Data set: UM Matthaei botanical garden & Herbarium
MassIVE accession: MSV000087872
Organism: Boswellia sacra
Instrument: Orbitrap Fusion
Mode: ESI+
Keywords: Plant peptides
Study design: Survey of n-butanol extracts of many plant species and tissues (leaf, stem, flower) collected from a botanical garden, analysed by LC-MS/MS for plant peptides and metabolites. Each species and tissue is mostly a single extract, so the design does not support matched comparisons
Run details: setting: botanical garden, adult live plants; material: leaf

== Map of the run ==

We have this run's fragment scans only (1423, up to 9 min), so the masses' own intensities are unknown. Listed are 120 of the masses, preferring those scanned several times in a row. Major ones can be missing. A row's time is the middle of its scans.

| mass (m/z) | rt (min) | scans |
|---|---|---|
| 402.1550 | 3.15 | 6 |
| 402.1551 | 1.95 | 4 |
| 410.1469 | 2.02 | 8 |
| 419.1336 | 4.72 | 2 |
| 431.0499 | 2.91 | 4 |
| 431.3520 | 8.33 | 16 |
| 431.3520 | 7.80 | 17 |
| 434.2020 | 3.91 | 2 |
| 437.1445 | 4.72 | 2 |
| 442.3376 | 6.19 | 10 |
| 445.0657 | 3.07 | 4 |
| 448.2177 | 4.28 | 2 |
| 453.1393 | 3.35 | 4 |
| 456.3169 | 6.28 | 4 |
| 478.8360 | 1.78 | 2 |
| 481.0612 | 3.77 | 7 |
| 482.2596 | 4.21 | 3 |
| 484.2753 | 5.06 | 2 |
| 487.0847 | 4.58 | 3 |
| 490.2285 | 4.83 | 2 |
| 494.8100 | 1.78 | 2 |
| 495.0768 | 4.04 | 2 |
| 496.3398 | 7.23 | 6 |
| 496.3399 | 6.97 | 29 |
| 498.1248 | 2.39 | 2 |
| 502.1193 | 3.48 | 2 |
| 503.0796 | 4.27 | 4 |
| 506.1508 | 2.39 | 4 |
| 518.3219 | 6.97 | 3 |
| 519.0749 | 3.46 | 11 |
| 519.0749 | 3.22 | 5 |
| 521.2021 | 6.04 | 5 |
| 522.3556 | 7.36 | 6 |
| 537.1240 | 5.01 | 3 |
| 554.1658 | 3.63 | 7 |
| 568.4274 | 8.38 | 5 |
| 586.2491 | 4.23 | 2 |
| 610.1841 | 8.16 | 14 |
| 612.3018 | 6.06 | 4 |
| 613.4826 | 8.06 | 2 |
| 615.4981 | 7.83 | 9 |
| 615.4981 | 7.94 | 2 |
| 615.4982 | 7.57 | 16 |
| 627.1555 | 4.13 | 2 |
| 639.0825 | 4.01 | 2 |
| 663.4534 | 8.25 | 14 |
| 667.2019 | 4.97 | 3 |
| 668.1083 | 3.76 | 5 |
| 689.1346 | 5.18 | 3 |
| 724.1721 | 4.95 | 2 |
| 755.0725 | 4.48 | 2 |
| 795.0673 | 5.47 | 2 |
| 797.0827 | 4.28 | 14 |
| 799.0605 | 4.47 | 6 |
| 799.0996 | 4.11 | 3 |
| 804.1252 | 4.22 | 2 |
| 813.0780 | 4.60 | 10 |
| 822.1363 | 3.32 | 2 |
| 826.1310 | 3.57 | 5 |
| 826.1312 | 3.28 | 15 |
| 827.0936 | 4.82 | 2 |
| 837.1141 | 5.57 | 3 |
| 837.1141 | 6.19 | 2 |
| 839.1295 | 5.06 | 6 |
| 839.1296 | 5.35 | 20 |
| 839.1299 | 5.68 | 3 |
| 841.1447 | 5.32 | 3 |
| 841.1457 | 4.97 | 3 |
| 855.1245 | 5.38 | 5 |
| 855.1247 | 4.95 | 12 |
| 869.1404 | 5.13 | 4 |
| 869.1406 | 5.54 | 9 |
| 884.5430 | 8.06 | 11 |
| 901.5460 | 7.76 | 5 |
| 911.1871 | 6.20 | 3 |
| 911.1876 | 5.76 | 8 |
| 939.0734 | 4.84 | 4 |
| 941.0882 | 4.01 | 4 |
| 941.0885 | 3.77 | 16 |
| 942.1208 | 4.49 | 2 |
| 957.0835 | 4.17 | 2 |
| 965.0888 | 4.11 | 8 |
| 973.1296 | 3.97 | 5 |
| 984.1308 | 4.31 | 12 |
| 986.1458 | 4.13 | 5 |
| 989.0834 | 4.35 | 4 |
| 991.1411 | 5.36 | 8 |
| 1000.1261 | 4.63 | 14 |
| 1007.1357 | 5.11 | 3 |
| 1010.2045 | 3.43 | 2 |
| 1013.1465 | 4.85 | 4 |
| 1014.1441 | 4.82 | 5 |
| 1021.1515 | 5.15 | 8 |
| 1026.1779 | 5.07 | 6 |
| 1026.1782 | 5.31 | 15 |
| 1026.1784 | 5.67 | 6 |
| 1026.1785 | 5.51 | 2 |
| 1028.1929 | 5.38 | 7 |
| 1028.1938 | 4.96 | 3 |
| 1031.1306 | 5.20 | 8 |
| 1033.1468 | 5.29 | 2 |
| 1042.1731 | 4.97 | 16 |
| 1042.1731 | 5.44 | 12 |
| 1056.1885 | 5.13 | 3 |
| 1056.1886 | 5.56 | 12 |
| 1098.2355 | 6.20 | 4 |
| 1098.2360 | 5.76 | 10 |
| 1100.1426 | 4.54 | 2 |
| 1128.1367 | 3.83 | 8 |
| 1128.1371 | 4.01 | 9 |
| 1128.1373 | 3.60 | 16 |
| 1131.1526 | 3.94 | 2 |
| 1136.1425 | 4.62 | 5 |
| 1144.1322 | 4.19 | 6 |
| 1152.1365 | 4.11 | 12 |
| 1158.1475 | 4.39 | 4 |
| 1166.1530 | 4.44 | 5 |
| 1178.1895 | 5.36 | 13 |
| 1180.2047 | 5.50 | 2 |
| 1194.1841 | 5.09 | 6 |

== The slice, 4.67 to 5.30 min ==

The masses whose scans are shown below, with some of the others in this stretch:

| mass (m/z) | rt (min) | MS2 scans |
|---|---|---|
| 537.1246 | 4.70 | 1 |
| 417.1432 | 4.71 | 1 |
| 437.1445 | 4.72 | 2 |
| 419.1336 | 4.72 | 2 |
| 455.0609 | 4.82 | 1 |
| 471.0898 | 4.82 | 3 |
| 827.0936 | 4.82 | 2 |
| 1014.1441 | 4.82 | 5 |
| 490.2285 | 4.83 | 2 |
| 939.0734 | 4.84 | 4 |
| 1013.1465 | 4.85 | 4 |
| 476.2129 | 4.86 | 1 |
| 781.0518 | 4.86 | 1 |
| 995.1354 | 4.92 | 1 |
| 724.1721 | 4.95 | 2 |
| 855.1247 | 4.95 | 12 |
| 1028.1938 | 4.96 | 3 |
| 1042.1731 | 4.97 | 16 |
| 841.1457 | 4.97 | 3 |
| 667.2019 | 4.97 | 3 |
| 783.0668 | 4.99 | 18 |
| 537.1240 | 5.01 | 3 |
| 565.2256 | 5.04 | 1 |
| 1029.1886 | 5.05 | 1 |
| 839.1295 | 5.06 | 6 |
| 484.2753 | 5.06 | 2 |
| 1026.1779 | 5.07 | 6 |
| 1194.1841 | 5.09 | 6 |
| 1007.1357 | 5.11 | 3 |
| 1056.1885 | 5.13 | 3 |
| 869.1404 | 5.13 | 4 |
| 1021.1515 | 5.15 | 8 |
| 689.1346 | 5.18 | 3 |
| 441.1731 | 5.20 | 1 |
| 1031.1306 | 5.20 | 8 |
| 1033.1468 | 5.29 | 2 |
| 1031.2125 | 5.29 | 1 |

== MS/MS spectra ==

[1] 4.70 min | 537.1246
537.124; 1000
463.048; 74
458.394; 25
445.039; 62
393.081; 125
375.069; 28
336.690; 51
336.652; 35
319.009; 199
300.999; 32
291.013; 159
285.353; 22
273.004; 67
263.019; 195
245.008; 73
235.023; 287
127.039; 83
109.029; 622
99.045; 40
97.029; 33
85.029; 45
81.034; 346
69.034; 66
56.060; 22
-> Tentative composition C24H25O14+.
Peak formulas, by exact mass:
537.124 C24H25O14+ (precursor)
393.081 C18H17O10+
291.013 C13H7O8+
263.019 C12H7O7+
235.023 C11H7O6+
109.029 C6H5O2+
99.045 C5H7O2+
97.029 C5H5O2+
85.029 C4H5O2+
81.034 C5H5O+
69.034 C4H5O+

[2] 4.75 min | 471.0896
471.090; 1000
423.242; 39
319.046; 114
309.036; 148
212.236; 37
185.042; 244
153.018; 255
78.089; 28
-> Ion C21H20NaO11+, likely [M+Na]+ of C21H20O11; structure open.
Peak formulas, by exact mass:
471.090 C21H20NaO11+ (precursor)
319.046 C15H11O8+
185.042 C6H10NaO5+
153.018 C7H5O4+

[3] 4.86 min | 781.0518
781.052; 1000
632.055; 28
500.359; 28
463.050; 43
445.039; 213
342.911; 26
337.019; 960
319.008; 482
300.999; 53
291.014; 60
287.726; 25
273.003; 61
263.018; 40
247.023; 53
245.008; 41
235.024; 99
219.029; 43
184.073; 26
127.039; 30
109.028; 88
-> The ion is C34H21O22+. Class: Tannins.
Peak formulas, by exact mass:
781.052 C34H21O22+ (precursor)
445.039 C20H13O12+
337.019 C14H9O10+
291.014 C13H7O8+
247.023 C12H7O6+
235.024 C11H7O6+
219.029 C11H7O5+
109.028 C6H5O2+

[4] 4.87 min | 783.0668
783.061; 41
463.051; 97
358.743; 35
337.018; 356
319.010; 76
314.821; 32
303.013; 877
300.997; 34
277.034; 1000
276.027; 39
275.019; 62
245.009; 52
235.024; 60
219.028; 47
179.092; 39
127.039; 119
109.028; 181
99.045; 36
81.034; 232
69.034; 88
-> The ion is C34H23O22+.
Peak formulas, by exact mass:
783.061 C34H23O22+ (precursor)
463.051 C20H15O13+
337.018 C14H9O10+
277.034 C13H9O7+
275.019 C13H7O7+
235.024 C11H7O6+
109.028 C6H5O2+
81.034 C5H5O+
69.034 C4H5O+

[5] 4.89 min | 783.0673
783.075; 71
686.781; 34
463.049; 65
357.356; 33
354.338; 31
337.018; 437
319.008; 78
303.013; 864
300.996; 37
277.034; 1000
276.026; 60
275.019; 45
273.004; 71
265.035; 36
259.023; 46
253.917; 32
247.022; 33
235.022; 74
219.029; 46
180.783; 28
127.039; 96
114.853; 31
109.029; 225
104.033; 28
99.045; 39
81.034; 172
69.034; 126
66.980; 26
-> The ion is C34H23O22+.
Peak formulas, by exact mass:
783.075 C34H23O22+ (precursor)
463.049 C20H15O13+
337.018 C14H9O10+
277.034 C13H9O7+
275.019 C13H7O7+
259.023 C13H7O6+
219.029 C11H7O5+
109.029 C6H5O2+
81.034 C5H5O+
69.034 C4H5O+

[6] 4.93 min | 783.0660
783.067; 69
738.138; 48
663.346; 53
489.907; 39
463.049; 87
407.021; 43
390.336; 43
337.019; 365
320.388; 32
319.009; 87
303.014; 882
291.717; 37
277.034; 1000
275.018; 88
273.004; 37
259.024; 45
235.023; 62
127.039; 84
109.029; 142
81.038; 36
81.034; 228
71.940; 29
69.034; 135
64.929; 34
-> The ion is C34H23O22+. Class: Tannins.
Peak formulas, by exact mass:
783.067 C34H23O22+ (precursor)
337.019 C14H9O10+
277.034 C13H9O7+
275.018 C13H7O7+
259.024 C13H7O6+
235.023 C11H7O6+
109.029 C6H5O2+
81.034 C5H5O+
69.034 C4H5O+

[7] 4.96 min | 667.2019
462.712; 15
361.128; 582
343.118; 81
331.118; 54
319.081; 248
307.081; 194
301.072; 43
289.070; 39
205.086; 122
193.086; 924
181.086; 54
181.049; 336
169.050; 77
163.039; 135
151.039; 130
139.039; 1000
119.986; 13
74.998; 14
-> Ion C34H35O14+, likely [M+H]+ of C34H34O14; structure open. Class: Flavonoids.
Peak formulas, by exact mass:
361.128 C19H21O7+
343.118 C19H19O6+
331.118 C18H19O6+
319.081 C16H15O7+
307.081 C15H15O7+
301.072 C16H13O6+
205.086 C12H13O3+
193.086 C11H13O3+
181.086 C10H13O3+
181.049 C9H9O4+
169.050 C8H9O4+
163.039 C9H7O3+
151.039 C8H7O3+
139.039 C7H7O3+

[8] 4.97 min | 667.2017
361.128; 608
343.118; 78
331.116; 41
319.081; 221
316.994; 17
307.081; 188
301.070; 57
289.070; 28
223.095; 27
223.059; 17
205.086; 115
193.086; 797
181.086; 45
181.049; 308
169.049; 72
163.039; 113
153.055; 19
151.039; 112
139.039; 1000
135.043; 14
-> Ion C34H35O14+, likely [M+H]+ of C34H34O14; structure open.
Peak formulas, by exact mass:
361.128 C19H21O7+
343.118 C19H19O6+
319.081 C16H15O7+
307.081 C15H15O7+
301.070 C16H13O6+
205.086 C12H13O3+
193.086 C11H13O3+
181.086 C10H13O3+
181.049 C9H9O4+
169.049 C8H9O4+
163.039 C9H7O3+
151.039 C8H7O3+
139.039 C7H7O3+

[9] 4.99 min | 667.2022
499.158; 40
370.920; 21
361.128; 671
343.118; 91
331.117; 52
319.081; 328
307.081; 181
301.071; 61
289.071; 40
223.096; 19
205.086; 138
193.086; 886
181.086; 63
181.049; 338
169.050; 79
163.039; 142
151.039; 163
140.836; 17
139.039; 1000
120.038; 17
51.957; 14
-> Ion C34H35O14+, likely [M+H]+ of C34H34O14; structure open. Class: Flavonoids.
Peak formulas, by exact mass:
361.128 C19H21O7+
343.118 C19H19O6+
331.117 C18H19O6+
319.081 C16H15O7+
307.081 C15H15O7+
301.071 C16H13O6+
289.071 C15H13O6+
205.086 C12H13O3+
193.086 C11H13O3+
181.086 C10H13O3+
181.049 C9H9O4+
169.050 C8H9O4+
163.039 C9H7O3+
151.039 C8H7O3+
139.039 C7H7O3+

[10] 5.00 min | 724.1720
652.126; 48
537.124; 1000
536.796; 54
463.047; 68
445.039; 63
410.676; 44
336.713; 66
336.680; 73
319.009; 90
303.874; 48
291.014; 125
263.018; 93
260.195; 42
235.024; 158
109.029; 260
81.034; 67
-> Ion C31H34NO19+, likely [M+NH4]+ of C31H30O19; structure open. Class: Tannins.
Peak formulas, by exact mass:
537.124 C24H25O14+
445.039 C20H13O12+
291.014 C13H7O8+
263.018 C12H7O7+
235.024 C11H7O6+
109.029 C6H5O2+
81.034 C5H5O+

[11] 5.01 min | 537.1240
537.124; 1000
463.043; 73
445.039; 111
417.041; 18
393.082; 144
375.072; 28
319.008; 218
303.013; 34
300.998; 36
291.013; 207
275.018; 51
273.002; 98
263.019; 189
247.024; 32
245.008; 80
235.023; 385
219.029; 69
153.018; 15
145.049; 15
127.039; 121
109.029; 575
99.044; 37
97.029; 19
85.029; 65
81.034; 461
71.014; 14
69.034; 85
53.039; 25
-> Tentative composition C24H25O14+.
Peak formulas, by exact mass:
537.124 C24H25O14+ (precursor)
393.082 C18H17O10+
375.072 C18H15O9+
291.013 C13H7O8+
275.018 C13H7O7+
263.019 C12H7O7+
247.024 C12H7O6+
235.023 C11H7O6+
219.029 C11H7O5+
109.029 C6H5O2+
99.044 C5H7O2+
85.029 C4H5O2+
81.034 C5H5O+
69.034 C4H5O+
53.039 C4H5+

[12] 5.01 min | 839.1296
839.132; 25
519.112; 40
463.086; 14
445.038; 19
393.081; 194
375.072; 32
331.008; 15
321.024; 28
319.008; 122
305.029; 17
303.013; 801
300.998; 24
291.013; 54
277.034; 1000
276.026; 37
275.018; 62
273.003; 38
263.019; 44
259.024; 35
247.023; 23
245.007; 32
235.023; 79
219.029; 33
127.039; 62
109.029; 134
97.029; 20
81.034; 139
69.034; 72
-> The ion is C38H31O22+.
Peak formulas, by exact mass:
839.132 C38H31O22+ (precursor)
519.112 C24H23O13+
393.081 C18H17O10+
291.013 C13H7O8+
277.034 C13H9O7+
275.018 C13H7O7+
263.019 C12H7O7+
235.023 C11H7O6+
109.029 C6H5O2+
81.034 C5H5O+
69.034 C4H5O+

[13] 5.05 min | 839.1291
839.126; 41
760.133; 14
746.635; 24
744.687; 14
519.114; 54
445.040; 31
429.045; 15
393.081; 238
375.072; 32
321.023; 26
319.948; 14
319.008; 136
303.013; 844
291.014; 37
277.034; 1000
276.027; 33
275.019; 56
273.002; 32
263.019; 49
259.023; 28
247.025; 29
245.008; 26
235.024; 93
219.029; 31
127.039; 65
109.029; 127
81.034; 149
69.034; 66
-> The ion is C38H31O22+. Class: Tannins.
Peak formulas, by exact mass:
839.126 C38H31O22+ (precursor)
519.114 C24H23O13+
393.081 C18H17O10+
277.034 C13H9O7+
275.019 C13H7O7+
263.019 C12H7O7+
235.024 C11H7O6+
109.029 C6H5O2+
81.034 C5H5O+
69.034 C4H5O+

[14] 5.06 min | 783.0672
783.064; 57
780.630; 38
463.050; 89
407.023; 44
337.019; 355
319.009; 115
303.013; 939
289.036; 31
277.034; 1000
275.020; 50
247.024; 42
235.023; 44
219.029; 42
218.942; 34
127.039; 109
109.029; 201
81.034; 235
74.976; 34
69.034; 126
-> The ion is C34H23O22+. Class: Tannins.
Peak formulas, by exact mass:
783.064 C34H23O22+ (precursor)
463.050 C20H15O13+
337.019 C14H9O10+
277.034 C13H9O7+
275.020 C13H7O7+
247.024 C12H7O6+
219.029 C11H7O5+
109.029 C6H5O2+
81.034 C5H5O+
69.034 C4H5O+

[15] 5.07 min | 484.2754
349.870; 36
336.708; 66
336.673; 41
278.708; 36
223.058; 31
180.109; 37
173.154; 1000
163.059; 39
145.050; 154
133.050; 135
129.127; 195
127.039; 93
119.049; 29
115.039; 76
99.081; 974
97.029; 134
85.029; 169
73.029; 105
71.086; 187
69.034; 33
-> Ion C21H42NO11+, likely [M+NH4]+ of C21H38O11; structure open.
Peak formulas, by exact mass:
173.154 C10H21O2+
145.050 C6H9O4+
133.050 C5H9O4+
129.127 C8H17O+
115.039 C5H7O3+
99.081 C6H11O+
97.029 C5H5O2+
85.029 C4H5O2+
73.029 C3H5O2+
71.086 C5H11+

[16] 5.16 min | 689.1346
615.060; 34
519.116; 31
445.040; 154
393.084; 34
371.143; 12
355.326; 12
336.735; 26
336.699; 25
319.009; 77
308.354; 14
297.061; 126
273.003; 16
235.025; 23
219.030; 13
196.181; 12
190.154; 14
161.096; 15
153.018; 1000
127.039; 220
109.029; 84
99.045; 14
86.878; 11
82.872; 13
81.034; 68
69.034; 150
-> Ion C31H29O18+, likely [M+H]+ of C31H28O18; structure open. Class: Tannins.
Peak formulas, by exact mass:
445.040 C20H13O12+
297.061 C13H13O8+
153.018 C7H5O4+
109.029 C6H5O2+
81.034 C5H5O+
69.034 C4H5O+

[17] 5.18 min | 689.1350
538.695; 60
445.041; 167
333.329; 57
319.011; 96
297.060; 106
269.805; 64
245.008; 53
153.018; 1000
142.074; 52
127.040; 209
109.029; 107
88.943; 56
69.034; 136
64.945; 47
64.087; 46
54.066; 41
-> Ion C31H29O18+, likely [M+H]+ of C31H28O18; structure open.
Peak formulas, by exact mass:
445.041 C20H13O12+
297.060 C13H13O8+
153.018 C7H5O4+
109.029 C6H5O2+
69.034 C4H5O+

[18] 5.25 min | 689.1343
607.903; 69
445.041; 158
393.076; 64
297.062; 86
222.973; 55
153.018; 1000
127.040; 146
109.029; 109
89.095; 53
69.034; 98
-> Ion C31H29O18+, likely [M+H]+ of C31H28O18; structure open. Class: Tannins.
Peak formulas, by exact mass:
445.041 C20H13O12+
297.062 C13H13O8+
153.018 C7H5O4+
109.029 C6H5O2+
69.034 C4H5O+

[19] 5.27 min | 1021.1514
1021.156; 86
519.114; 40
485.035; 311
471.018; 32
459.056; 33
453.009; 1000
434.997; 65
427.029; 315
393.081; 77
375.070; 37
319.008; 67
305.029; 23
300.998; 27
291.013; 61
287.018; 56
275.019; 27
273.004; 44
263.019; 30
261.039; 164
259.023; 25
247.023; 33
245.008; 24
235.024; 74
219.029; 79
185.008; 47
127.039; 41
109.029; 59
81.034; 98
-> By mass alone: 109.029 C6H5O2+, 81.034 C5H5O+.

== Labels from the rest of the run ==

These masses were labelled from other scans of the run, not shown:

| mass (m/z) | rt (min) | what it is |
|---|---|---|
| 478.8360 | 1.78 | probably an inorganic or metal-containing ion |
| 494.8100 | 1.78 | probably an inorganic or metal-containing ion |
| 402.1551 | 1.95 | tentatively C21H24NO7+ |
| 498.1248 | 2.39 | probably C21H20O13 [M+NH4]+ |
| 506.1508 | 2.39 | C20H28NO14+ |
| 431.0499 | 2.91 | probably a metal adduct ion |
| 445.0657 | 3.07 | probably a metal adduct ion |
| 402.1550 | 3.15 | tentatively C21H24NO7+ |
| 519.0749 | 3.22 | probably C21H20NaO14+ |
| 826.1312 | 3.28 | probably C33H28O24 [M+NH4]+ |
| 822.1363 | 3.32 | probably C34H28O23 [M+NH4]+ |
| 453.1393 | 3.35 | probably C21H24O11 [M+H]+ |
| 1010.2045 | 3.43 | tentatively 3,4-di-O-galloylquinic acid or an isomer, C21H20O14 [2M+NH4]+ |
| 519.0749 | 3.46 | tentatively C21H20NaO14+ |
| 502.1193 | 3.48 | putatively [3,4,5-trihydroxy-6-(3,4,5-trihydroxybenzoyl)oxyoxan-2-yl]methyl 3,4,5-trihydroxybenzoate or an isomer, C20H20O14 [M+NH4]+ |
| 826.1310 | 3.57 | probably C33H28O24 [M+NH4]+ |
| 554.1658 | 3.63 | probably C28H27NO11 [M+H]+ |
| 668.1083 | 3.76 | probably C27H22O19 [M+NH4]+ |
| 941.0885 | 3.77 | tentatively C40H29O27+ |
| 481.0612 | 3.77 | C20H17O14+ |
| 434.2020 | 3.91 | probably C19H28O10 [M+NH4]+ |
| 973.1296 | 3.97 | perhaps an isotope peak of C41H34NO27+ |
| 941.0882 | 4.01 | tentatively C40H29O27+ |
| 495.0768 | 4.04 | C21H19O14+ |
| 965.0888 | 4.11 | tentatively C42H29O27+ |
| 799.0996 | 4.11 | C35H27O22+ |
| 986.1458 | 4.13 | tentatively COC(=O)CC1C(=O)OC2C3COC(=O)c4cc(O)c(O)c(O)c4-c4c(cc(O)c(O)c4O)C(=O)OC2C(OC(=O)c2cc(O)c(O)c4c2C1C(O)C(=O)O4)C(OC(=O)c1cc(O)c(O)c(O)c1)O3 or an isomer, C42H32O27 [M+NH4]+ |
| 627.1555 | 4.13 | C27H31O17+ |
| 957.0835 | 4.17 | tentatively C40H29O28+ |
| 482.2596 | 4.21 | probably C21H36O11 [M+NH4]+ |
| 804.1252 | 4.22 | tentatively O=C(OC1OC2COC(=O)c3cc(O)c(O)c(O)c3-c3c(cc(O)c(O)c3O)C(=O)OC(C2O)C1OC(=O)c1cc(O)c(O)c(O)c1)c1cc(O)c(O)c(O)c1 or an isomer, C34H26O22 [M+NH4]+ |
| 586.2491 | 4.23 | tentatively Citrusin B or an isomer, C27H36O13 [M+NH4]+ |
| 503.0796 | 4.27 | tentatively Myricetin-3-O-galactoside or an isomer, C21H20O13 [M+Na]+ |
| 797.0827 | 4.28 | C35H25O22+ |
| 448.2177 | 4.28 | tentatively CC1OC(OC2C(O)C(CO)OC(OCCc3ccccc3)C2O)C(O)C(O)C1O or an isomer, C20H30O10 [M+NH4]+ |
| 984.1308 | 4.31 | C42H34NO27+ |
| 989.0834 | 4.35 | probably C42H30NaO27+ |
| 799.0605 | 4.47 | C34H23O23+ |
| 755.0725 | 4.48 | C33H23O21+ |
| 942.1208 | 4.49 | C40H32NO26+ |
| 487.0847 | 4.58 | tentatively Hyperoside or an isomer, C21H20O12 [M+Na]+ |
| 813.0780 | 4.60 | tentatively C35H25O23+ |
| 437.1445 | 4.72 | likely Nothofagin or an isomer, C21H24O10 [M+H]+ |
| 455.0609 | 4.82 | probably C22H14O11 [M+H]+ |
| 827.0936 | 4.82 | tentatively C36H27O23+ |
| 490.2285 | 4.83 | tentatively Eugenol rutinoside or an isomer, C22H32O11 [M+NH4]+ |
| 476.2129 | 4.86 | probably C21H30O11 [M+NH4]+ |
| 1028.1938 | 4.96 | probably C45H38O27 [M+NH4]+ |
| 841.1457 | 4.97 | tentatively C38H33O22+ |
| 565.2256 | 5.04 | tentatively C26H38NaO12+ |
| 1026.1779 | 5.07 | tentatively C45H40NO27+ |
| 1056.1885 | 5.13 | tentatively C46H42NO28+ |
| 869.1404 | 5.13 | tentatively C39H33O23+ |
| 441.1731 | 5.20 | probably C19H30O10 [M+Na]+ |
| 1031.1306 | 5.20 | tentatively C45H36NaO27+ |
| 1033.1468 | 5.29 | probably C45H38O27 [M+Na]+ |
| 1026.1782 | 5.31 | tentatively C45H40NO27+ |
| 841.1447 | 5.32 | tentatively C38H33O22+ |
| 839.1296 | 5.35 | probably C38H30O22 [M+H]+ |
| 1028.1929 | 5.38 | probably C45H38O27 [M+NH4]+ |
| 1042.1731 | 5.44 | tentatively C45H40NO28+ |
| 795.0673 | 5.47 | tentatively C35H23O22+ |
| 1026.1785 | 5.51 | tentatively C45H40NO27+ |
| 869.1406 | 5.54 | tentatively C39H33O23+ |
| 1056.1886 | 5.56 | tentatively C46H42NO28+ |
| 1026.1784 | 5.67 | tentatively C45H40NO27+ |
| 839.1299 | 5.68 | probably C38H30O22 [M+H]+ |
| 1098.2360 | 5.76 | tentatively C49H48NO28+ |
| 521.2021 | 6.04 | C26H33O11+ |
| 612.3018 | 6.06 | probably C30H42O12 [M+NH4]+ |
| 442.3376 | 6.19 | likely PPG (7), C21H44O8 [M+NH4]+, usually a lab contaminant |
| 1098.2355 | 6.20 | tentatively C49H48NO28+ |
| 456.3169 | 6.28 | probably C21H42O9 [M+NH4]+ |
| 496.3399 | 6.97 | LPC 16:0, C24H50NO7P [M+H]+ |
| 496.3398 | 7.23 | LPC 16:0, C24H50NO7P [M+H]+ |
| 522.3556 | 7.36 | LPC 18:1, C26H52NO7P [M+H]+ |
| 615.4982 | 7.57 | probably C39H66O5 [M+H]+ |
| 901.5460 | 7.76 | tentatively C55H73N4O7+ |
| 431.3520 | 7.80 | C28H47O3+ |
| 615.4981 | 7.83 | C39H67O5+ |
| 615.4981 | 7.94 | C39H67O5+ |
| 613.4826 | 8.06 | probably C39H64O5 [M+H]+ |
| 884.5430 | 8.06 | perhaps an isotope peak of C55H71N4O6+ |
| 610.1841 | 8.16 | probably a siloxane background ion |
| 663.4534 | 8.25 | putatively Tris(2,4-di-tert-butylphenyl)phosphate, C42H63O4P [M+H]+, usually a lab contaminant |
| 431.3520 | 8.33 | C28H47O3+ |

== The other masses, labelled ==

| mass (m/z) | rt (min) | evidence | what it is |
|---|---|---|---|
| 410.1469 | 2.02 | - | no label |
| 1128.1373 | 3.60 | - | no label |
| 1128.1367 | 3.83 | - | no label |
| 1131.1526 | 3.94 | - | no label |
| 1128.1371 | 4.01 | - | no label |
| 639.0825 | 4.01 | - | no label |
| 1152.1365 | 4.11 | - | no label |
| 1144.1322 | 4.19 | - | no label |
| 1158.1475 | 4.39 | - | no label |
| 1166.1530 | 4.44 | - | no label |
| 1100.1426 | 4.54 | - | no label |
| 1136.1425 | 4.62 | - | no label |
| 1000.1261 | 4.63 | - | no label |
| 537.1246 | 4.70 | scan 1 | tentatively C24H25O14+ |
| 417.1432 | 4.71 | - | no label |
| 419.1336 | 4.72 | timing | probably [M+H-H2O]+ of the molecule that gives 437.1445 (likely Nothofagin or an isomer) |
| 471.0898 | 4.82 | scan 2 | probably C21H20O11 [M+Na]+ |
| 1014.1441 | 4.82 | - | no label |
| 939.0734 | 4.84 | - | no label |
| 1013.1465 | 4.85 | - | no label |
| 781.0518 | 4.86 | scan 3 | C34H21O22+ |
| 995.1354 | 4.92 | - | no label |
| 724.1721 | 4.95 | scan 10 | probably C31H30O19 [M+NH4]+ |
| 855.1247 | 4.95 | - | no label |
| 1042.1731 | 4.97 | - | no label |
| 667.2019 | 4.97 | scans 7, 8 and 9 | probably C34H34O14 [M+H]+ |
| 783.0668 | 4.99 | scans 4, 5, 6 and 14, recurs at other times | C34H23O22+ (perhaps background, or a peak's tail) |
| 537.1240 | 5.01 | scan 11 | tentatively C24H25O14+ |
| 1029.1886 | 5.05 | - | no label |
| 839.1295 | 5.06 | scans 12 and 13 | C38H31O22+ |
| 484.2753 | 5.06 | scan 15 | probably C21H38O11 [M+NH4]+ |
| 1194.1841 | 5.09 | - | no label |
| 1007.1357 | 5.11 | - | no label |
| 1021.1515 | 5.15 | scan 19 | no label |
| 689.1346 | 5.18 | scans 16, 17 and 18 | probably C31H28O18 [M+H]+ |
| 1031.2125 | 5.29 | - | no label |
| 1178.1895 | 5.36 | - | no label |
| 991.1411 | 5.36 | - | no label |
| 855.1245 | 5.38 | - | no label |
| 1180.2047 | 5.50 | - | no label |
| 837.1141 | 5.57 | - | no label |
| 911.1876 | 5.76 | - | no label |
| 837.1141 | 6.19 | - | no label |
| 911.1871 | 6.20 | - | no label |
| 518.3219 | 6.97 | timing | probably [M+Na]+ of the molecule that gives 496.3399 (LPC 16:0) |
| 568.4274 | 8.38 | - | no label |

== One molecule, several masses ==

- At 4.72 min, 2 masses probably come from one molecule, likely Nothofagin or an isomer (C21H24O10): 437.1445 [M+H]+ and 419.1336 [M+H-H2O]+.
- At 6.97 min, 2 masses probably come from one molecule, LPC 16:0 (C24H50NO7P): 496.3399 [M+H]+ and 518.3219 [M+Na]+.